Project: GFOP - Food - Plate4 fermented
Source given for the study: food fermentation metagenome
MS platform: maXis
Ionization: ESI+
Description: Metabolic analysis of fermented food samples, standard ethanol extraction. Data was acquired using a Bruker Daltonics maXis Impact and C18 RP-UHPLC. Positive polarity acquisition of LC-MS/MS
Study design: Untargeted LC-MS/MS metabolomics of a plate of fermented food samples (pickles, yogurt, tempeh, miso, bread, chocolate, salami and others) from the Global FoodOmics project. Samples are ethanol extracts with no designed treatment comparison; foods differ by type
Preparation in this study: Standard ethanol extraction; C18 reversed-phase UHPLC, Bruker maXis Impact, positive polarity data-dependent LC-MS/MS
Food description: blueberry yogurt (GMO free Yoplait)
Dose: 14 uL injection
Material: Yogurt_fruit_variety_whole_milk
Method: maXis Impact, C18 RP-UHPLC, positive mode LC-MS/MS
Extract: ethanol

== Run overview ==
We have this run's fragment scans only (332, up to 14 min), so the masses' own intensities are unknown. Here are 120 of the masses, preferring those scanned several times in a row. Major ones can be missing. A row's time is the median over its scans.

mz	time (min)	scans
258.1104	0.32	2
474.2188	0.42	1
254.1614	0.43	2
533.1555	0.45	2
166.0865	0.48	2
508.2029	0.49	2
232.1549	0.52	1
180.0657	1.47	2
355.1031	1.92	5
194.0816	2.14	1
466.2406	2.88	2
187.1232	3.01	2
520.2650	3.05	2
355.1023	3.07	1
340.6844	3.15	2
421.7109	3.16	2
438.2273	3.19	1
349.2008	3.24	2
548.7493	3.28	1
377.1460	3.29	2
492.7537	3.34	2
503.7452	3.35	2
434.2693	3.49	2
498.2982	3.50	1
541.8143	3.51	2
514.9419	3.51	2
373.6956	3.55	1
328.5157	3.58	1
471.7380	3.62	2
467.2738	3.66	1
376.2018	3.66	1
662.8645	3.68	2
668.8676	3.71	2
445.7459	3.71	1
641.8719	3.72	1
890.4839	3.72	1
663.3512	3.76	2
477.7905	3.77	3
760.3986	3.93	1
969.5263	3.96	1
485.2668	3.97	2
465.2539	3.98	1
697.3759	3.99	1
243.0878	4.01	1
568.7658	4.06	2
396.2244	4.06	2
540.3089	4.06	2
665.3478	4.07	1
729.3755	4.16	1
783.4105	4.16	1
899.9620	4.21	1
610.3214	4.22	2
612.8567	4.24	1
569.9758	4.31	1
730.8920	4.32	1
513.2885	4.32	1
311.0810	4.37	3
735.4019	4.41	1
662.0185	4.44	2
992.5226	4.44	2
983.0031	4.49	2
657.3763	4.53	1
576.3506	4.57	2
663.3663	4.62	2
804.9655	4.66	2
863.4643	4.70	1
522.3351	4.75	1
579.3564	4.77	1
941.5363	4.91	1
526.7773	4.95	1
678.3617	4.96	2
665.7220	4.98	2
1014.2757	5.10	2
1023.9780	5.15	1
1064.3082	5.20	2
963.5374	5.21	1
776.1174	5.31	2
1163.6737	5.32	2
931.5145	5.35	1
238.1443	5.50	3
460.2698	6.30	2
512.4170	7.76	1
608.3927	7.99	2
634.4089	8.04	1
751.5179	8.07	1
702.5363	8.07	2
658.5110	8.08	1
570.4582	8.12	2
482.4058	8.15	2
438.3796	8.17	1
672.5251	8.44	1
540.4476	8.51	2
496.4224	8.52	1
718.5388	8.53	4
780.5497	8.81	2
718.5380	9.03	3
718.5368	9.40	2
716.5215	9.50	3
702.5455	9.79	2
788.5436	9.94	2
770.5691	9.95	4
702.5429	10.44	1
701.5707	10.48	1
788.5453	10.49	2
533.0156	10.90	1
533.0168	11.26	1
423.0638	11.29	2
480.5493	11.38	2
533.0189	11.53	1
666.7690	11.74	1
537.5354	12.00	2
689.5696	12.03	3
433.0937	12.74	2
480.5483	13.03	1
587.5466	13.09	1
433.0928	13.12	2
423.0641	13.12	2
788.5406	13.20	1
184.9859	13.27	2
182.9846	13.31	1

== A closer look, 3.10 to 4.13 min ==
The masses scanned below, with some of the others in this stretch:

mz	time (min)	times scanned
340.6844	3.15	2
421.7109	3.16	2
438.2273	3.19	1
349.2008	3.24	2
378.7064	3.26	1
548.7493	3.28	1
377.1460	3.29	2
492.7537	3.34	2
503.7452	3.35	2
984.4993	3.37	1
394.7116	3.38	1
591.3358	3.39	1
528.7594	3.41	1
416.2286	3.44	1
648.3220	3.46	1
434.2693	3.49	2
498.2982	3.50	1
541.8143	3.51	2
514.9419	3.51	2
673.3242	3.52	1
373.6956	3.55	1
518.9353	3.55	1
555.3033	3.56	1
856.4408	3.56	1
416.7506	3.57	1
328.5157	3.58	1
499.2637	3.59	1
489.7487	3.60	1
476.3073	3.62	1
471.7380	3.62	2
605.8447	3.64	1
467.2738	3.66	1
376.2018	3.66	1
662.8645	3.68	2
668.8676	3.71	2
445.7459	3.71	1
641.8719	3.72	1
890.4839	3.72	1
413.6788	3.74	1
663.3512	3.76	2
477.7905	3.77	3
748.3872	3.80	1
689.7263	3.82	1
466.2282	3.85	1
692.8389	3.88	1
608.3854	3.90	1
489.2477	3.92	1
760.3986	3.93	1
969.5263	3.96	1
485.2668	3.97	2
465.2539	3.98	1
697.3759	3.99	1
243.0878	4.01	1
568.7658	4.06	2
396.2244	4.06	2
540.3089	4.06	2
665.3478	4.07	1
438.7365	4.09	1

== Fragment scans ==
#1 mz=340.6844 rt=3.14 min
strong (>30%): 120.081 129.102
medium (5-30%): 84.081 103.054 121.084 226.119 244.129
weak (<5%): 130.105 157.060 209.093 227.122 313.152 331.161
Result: Small ions: 129.102 C6H13N2O+, 120.081 C8H10N+, 103.054 C8H7+, 84.081 C5H10N+. Possible markers: 120.081 (phenylalanine immonium).

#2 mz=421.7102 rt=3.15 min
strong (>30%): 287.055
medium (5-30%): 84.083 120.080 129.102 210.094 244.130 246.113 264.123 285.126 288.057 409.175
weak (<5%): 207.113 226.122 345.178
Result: Small ions: 129.102 C6H13N2O+, 120.080 C8H10N+. Possible markers: 120.080 (phenylalanine immonium).

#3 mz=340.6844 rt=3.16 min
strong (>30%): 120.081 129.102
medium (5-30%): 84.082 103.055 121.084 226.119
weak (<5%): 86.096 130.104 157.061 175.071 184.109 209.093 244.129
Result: Small ions: 129.102 C6H13N2O+, 120.081 C8H10N+, 103.055 C8H7+. Possible markers: 120.081 (phenylalanine immonium).

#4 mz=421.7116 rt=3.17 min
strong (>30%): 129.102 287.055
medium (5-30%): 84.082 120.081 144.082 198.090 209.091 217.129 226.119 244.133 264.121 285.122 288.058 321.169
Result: Small ions: 120.081 C8H10N+. Possible markers: 120.081 (phenylalanine immonium).

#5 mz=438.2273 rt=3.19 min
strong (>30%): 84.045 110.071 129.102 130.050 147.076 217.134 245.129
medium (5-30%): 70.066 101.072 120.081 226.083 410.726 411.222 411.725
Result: Small ions: 147.076 C5H11N2O3+, 130.050 C5H8NO3+, 120.081 C8H10N+, 110.071 C5H8N3+, 84.045 C4H6NO+. Possible markers: 120.081 (phenylalanine immonium), 110.071 (histidine immonium), 84.045 (glutamate or glutamine fragment).

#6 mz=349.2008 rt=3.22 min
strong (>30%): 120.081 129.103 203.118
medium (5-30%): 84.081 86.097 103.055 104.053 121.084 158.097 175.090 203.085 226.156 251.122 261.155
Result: Small ions: 158.097 C11H12N+, 129.103 C6H13N2O+, 120.081 C8H10N+, 103.055 C8H7+, 86.097 C5H12N+, 84.081 C5H10N+. Possible markers: 120.081 (phenylalanine immonium), 84.081 (lysine or pipecolate immonium).

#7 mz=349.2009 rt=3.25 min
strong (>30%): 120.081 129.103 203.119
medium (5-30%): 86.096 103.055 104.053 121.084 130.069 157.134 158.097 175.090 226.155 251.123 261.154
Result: Small ions: 157.134 C8H17N2O+, 129.103 C6H13N2O+, 120.081 C8H10N+, 86.096 C5H12N+. Possible markers: 120.081 (phenylalanine immonium).

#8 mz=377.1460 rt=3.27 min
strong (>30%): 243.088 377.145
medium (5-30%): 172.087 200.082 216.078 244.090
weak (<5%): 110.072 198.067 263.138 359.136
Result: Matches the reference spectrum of Riboflavin. Formula C17H20N4O6, ion [M+H]+, structure Cc1cc2c(cc1C)nc1c(=O)[nH]c(=O)nc-1n2CC(O)C(O)C(O)CO. Compound class: Pteridines and derivatives.
Assigned peaks:
377.145 = C17H21N4O6+ precursor
359.136 = C17H19N4O5+ loss of H2O
243.088 = C12H11N4O2+ (piece *n1c2nc(=O)[nH]c(=O)c-2nc2cc(C)c(C)cc21)
200.082 = C11H10N3O+
198.067 = C11H8N3O+
172.087 = C10H10N3+

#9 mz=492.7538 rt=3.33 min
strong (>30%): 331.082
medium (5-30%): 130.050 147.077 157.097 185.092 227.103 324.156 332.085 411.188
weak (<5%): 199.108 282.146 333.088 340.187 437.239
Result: Small ions: 157.097 C7H13N2O2+, 147.077 C5H11N2O3+, 130.050 C5H8NO3+.

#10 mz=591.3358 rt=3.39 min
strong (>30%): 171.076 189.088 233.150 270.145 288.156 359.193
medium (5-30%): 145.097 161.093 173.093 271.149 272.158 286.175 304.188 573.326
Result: Likely formula C25H46N6O10 ([M+H]+, ion C25H47N6O10+). Class: Carboxylic acids and derivatives.
Assigned peaks:
573.326 = C25H45N6O9+ loss of H2O
359.193 = C15H27N4O6+
304.188 = C13H26N3O5+
288.156 = C12H22N3O5+
286.175 = C11H22N6O3+•
270.145 = C12H20N3O4+
233.150 = C10H21N2O4+
173.093 = C7H13N2O3+
171.076 = C7H11N2O3+
161.093 = C6H13N2O3+
145.097 = C6H13N2O2+

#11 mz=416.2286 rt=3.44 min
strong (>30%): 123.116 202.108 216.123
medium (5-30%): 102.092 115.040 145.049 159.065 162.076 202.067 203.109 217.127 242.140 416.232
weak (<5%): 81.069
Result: Likely formula C20H33NO8 ([M+H]+, ion C20H34NO8+).
Assigned peaks:
416.232 = C20H34NO8+ precursor
242.140 = C12H20NO4+
216.123 = C10H18NO4+
202.108 = C9H16NO4+
162.076 = C6H12NO4+
159.065 = C7H11O4+
145.049 = C6H9O4+
123.116 = C9H15+
115.040 = C5H7O3+
102.092 = C5H12NO+

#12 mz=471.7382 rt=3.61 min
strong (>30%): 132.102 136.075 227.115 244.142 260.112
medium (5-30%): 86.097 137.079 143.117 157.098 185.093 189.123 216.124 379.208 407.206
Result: Small ions: 157.098 C7H13N2O2+, 132.102 C6H14NO2+.

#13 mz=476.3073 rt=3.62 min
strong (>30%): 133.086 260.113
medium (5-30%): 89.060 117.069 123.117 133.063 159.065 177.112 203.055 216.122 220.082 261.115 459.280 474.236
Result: The ion is C20H46NO11+.
Assigned peaks:
459.280 = C20H43O11+ loss of NH3
260.113 = C11H18NO6+
220.082 = C8H14NO6+
216.122 = C10H18NO4+
203.055 = C8H11O6+
177.112 = C8H17O4+
159.065 = C7H11O4+
133.086 = C6H13O3+
123.117 = C9H15+
117.069 = C9H9+
89.060 = C4H9O2+

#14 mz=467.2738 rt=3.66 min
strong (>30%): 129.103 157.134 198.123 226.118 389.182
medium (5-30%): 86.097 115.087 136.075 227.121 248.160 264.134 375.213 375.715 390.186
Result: Small ions: 157.134 C8H17N2O+, 129.103 C6H13N2O+, 115.087 C5H11N2O+, 86.097 C5H12N+. Possible markers: 86.097 (leucine or isoleucine immonium).

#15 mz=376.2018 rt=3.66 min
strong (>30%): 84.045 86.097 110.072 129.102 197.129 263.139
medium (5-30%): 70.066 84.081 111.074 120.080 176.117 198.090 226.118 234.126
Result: Small ions: 110.072 C5H8N3+, 86.097 C5H12N+, 84.081 C5H10N+, 84.045 C4H6NO+, 70.066 C4H8N+. Possible markers: 110.072 (histidine immonium), 86.097 (leucine or isoleucine immonium), 84.081 (lysine or pipecolate immonium).

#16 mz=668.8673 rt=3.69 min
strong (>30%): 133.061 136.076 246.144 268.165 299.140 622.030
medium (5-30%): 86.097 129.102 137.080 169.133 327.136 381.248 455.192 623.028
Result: Small ions: 136.076 C8H10NO+. Possible markers: 136.076 (tyrosine immonium).

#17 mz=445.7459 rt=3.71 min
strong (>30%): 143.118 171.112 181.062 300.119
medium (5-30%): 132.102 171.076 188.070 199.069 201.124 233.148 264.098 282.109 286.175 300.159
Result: Small ions: 171.076 C7H11N2O3+, 143.118 C7H15N2O+, 132.102 C6H14NO2+.

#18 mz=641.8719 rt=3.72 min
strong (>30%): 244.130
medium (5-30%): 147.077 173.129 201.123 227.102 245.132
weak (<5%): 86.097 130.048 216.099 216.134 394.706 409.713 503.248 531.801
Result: Small ions: 173.129 C8H17N2O2+, 147.077 C5H11N2O3+.

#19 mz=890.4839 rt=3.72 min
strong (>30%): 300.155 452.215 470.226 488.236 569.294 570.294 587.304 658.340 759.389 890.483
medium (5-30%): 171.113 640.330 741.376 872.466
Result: Small ions: 171.113 C8H15N2O2+.

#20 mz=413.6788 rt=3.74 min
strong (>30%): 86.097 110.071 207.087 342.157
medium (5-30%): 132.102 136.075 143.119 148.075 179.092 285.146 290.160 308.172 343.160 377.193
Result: Small ions: 132.102 C6H14NO2+, 110.071 C5H8N3+, 86.097 C5H12N+. Possible markers: 110.071 (histidine immonium), 86.097 (leucine or isoleucine immonium).

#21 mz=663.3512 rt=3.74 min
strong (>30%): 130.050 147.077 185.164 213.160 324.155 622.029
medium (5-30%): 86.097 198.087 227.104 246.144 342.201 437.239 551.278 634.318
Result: Small ions: 147.077 C5H11N2O3+, 130.050 C5H8NO3+, 86.097 C5H12N+.

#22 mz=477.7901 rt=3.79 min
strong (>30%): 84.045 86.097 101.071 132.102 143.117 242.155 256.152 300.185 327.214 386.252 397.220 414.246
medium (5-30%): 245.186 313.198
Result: Small ions: 132.102 C6H14NO2+, 101.071 C4H9N2O+, 86.097 C5H12N+, 84.045 C4H6NO+. Possible markers: 86.097 (leucine or isoleucine immonium), 84.045 (glutamate or glutamine fragment).

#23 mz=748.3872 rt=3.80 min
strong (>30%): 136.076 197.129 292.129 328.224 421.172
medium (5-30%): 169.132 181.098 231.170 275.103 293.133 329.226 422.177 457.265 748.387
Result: Tentatively CC(C)CC(NC(=O)C(NC(=O)C1CCCN1C(=O)C(CCC(=O)O)NC(=O)C(CCC(N)=O)NC(=O)C(N)Cc1ccc(O)cc1)C(C)C)C(=O)O or a related isomer (C35H53N7O11, [M+H]+). Class: Carboxylic acids and derivatives.
Assigned peaks:
748.387 = C35H54N7O11+ precursor
328.224 = C16H30N3O4+
275.103 = C14H15N2O4+
231.170 = C11H23N2O3+
197.129 = C10H17N2O2+
181.098 = C9H13N2O2+
136.076 = C8H10NO+

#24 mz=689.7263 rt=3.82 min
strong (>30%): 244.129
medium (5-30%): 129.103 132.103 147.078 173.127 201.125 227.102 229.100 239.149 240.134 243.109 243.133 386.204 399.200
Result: Small ions: 129.103 C6H13N2O+.

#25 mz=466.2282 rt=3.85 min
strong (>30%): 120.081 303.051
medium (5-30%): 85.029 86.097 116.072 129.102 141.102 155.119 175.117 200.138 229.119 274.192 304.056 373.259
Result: Small ions: 141.102 C7H13N2O+, 129.102 C6H13N2O+, 120.081 C8H10N+, 86.097 C5H12N+, 85.029 C4H5O2+. Possible markers: 120.081 (phenylalanine immonium).

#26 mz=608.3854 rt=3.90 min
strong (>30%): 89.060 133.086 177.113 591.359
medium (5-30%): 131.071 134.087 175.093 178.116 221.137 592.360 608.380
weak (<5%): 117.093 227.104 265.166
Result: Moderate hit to HO-PEG13-OH, OCCOCCOCCOCCOCCOCCOCCOCCOCCOCCOCCOCCOCCO; C26H54O14 as [M+NH4]+. The formula is firmer than the structure.
Assigned peaks:
608.380 = C26H58NO14+ precursor
265.166 = C12H25O6+
177.113 = C8H17O4+
133.086 = C6H13O3+
89.060 = C4H9O2+

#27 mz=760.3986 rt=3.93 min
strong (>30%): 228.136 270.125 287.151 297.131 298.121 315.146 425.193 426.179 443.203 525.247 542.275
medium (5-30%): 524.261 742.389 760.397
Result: Neutral losses: H2O to 742.389.

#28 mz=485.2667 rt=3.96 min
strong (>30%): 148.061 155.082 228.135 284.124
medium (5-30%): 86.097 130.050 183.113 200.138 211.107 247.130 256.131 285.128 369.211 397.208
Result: Small ions: 155.082 C7H11N2O2+, 148.061 C5H10NO4+, 130.050 C5H8NO3+, 86.097 C5H12N+. Possible markers: 86.097 (leucine or isoleucine immonium).

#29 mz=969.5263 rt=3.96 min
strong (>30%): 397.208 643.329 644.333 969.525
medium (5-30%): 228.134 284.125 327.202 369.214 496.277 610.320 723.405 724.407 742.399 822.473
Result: Tentatively CCC(C)C(NC(=O)C(CCC(=O)O)NC(=O)CNC(=O)C1CCCN1C(=O)C(NC(=O)C(CC(N)=O)NC(=O)C(N)CC(C)C)C(C)C)C(=O)NC(C(=O)NC(CCC(=O)O)C(=O)O)C(C)C or a related isomer (C43H72N10O15, [M+H]+).
Assigned peaks:
969.525 = C43H73N10O15+ precursor
284.125 = C12H18N3O5+
228.134 = C10H18N3O3+

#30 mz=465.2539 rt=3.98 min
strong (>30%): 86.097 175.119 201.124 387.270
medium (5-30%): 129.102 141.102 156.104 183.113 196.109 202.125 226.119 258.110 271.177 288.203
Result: Small ions: 86.097 C5H12N+. Possible markers: 86.097 (leucine or isoleucine immonium).

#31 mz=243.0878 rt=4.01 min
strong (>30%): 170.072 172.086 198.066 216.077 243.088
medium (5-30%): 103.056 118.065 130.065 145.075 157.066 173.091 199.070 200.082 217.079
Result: Putatively lumichrome (C12H10N4O2, [M+H]+): Cc1cc2nc3nc(O)nc(O)c3nc2cc1C.
Assigned peaks:
243.088 = C12H11N4O2+ precursor
216.077 = C11H10N3O2+ loss of HCN
200.082 = C11H10N3O+ loss of HNCO
198.066 = C11H8N3O+ loss of CH3NO
172.086 = C10H10N3+ loss of C2HNO2
170.072 = C10H8N3+ loss of C2H3NO2
145.075 = C9H9N2+ loss of C3H2N2O2
130.065 = C9H8N+
118.065 = C8H8N+

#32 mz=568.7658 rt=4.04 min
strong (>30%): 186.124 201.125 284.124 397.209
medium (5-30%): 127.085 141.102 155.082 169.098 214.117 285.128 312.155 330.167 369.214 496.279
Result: Small ions: 169.098 C8H13N2O2+, 155.082 C7H11N2O2+.

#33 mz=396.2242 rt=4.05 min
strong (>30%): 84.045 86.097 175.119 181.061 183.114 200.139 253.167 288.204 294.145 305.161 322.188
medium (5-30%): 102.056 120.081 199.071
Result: Neutral losses: C3H9NO2 to 305.161. Small ions: 120.081 C8H10N+, 102.056 C4H8NO2+, 86.097 C5H12N+, 84.045 C4H6NO+. Possible markers: 120.081 (phenylalanine immonium), 86.097 (leucine or isoleucine immonium), 84.045 (glutamate or glutamine fragment).

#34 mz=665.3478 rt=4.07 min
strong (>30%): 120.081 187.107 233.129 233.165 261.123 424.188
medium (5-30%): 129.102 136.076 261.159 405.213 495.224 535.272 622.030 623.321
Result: Small ions: 136.076 C8H10NO+, 120.081 C8H10N+. Possible markers: 136.076 (tyrosine immonium), 120.081 (phenylalanine immonium).

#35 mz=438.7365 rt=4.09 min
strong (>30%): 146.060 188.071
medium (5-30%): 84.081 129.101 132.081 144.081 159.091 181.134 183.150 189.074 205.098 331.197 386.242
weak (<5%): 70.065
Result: Small ions: 159.091 C10H11N2+, 144.081 C10H10N+, 132.081 C9H10N+, 84.081 C5H10N+. Possible markers: 159.091 (tryptophan immonium).

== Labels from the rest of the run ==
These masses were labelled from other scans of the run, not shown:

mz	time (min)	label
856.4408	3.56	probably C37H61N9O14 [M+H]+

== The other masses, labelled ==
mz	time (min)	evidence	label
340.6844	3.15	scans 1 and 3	unlabelled
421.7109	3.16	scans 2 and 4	unlabelled
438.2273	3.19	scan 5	unlabelled
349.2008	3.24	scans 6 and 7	unlabelled
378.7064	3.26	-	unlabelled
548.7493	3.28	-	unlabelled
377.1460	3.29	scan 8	putatively Riboflavin, C17H20N4O6 [M+H]+
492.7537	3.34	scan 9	unlabelled
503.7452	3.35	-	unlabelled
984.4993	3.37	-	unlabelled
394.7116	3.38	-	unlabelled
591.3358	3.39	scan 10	probably C25H46N6O10 [M+H]+
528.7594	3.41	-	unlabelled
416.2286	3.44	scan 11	probably C20H33NO8 [M+H]+
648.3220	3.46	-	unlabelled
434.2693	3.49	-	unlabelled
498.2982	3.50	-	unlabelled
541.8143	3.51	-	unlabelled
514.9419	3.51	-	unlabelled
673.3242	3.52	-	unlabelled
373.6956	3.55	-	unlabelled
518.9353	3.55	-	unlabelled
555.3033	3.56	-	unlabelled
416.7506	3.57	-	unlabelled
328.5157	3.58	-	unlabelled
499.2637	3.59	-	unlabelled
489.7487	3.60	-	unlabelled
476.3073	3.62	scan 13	C20H46NO11+
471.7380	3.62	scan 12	unlabelled
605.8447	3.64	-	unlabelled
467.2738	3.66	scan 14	unlabelled
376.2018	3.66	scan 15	unlabelled
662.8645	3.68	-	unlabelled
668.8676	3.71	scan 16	unlabelled
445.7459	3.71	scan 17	unlabelled
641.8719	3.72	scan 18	unlabelled
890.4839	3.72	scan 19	unlabelled
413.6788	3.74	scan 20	unlabelled
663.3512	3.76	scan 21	unlabelled
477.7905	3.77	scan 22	unlabelled
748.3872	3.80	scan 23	tentatively CC(C)CC(NC(=O)C(NC(=O)C1CCCN1C(=O)C(CCC(=O)O)NC(=O)C(CCC(N)=O)NC(=O)C(N)Cc1ccc(O)cc1)C(C)C)C(=O)O or an isomer, C35H53N7O11 [M+H]+
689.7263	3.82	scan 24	unlabelled
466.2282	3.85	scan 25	unlabelled
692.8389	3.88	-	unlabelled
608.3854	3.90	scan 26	tentatively HO-PEG13-OH or an isomer, C26H54O14 [M+NH4]+, usually a lab contaminant
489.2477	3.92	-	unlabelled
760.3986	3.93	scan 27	unlabelled
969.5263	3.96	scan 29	tentatively CCC(C)C(NC(=O)C(CCC(=O)O)NC(=O)CNC(=O)C1CCCN1C(=O)C(NC(=O)C(CC(N)=O)NC(=O)C(N)CC(C)C)C(C)C)C(=O)NC(C(=O)NC(CCC(=O)O)C(=O)O)C(C)C or an isomer, C43H72N10O15 [M+H]+
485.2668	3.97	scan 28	unlabelled
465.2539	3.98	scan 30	unlabelled
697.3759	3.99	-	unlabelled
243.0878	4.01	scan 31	putatively lumichrome, C12H10N4O2 [M+H]+
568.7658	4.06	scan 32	unlabelled
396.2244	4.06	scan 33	unlabelled
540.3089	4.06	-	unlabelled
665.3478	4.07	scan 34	unlabelled
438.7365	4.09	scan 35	unlabelled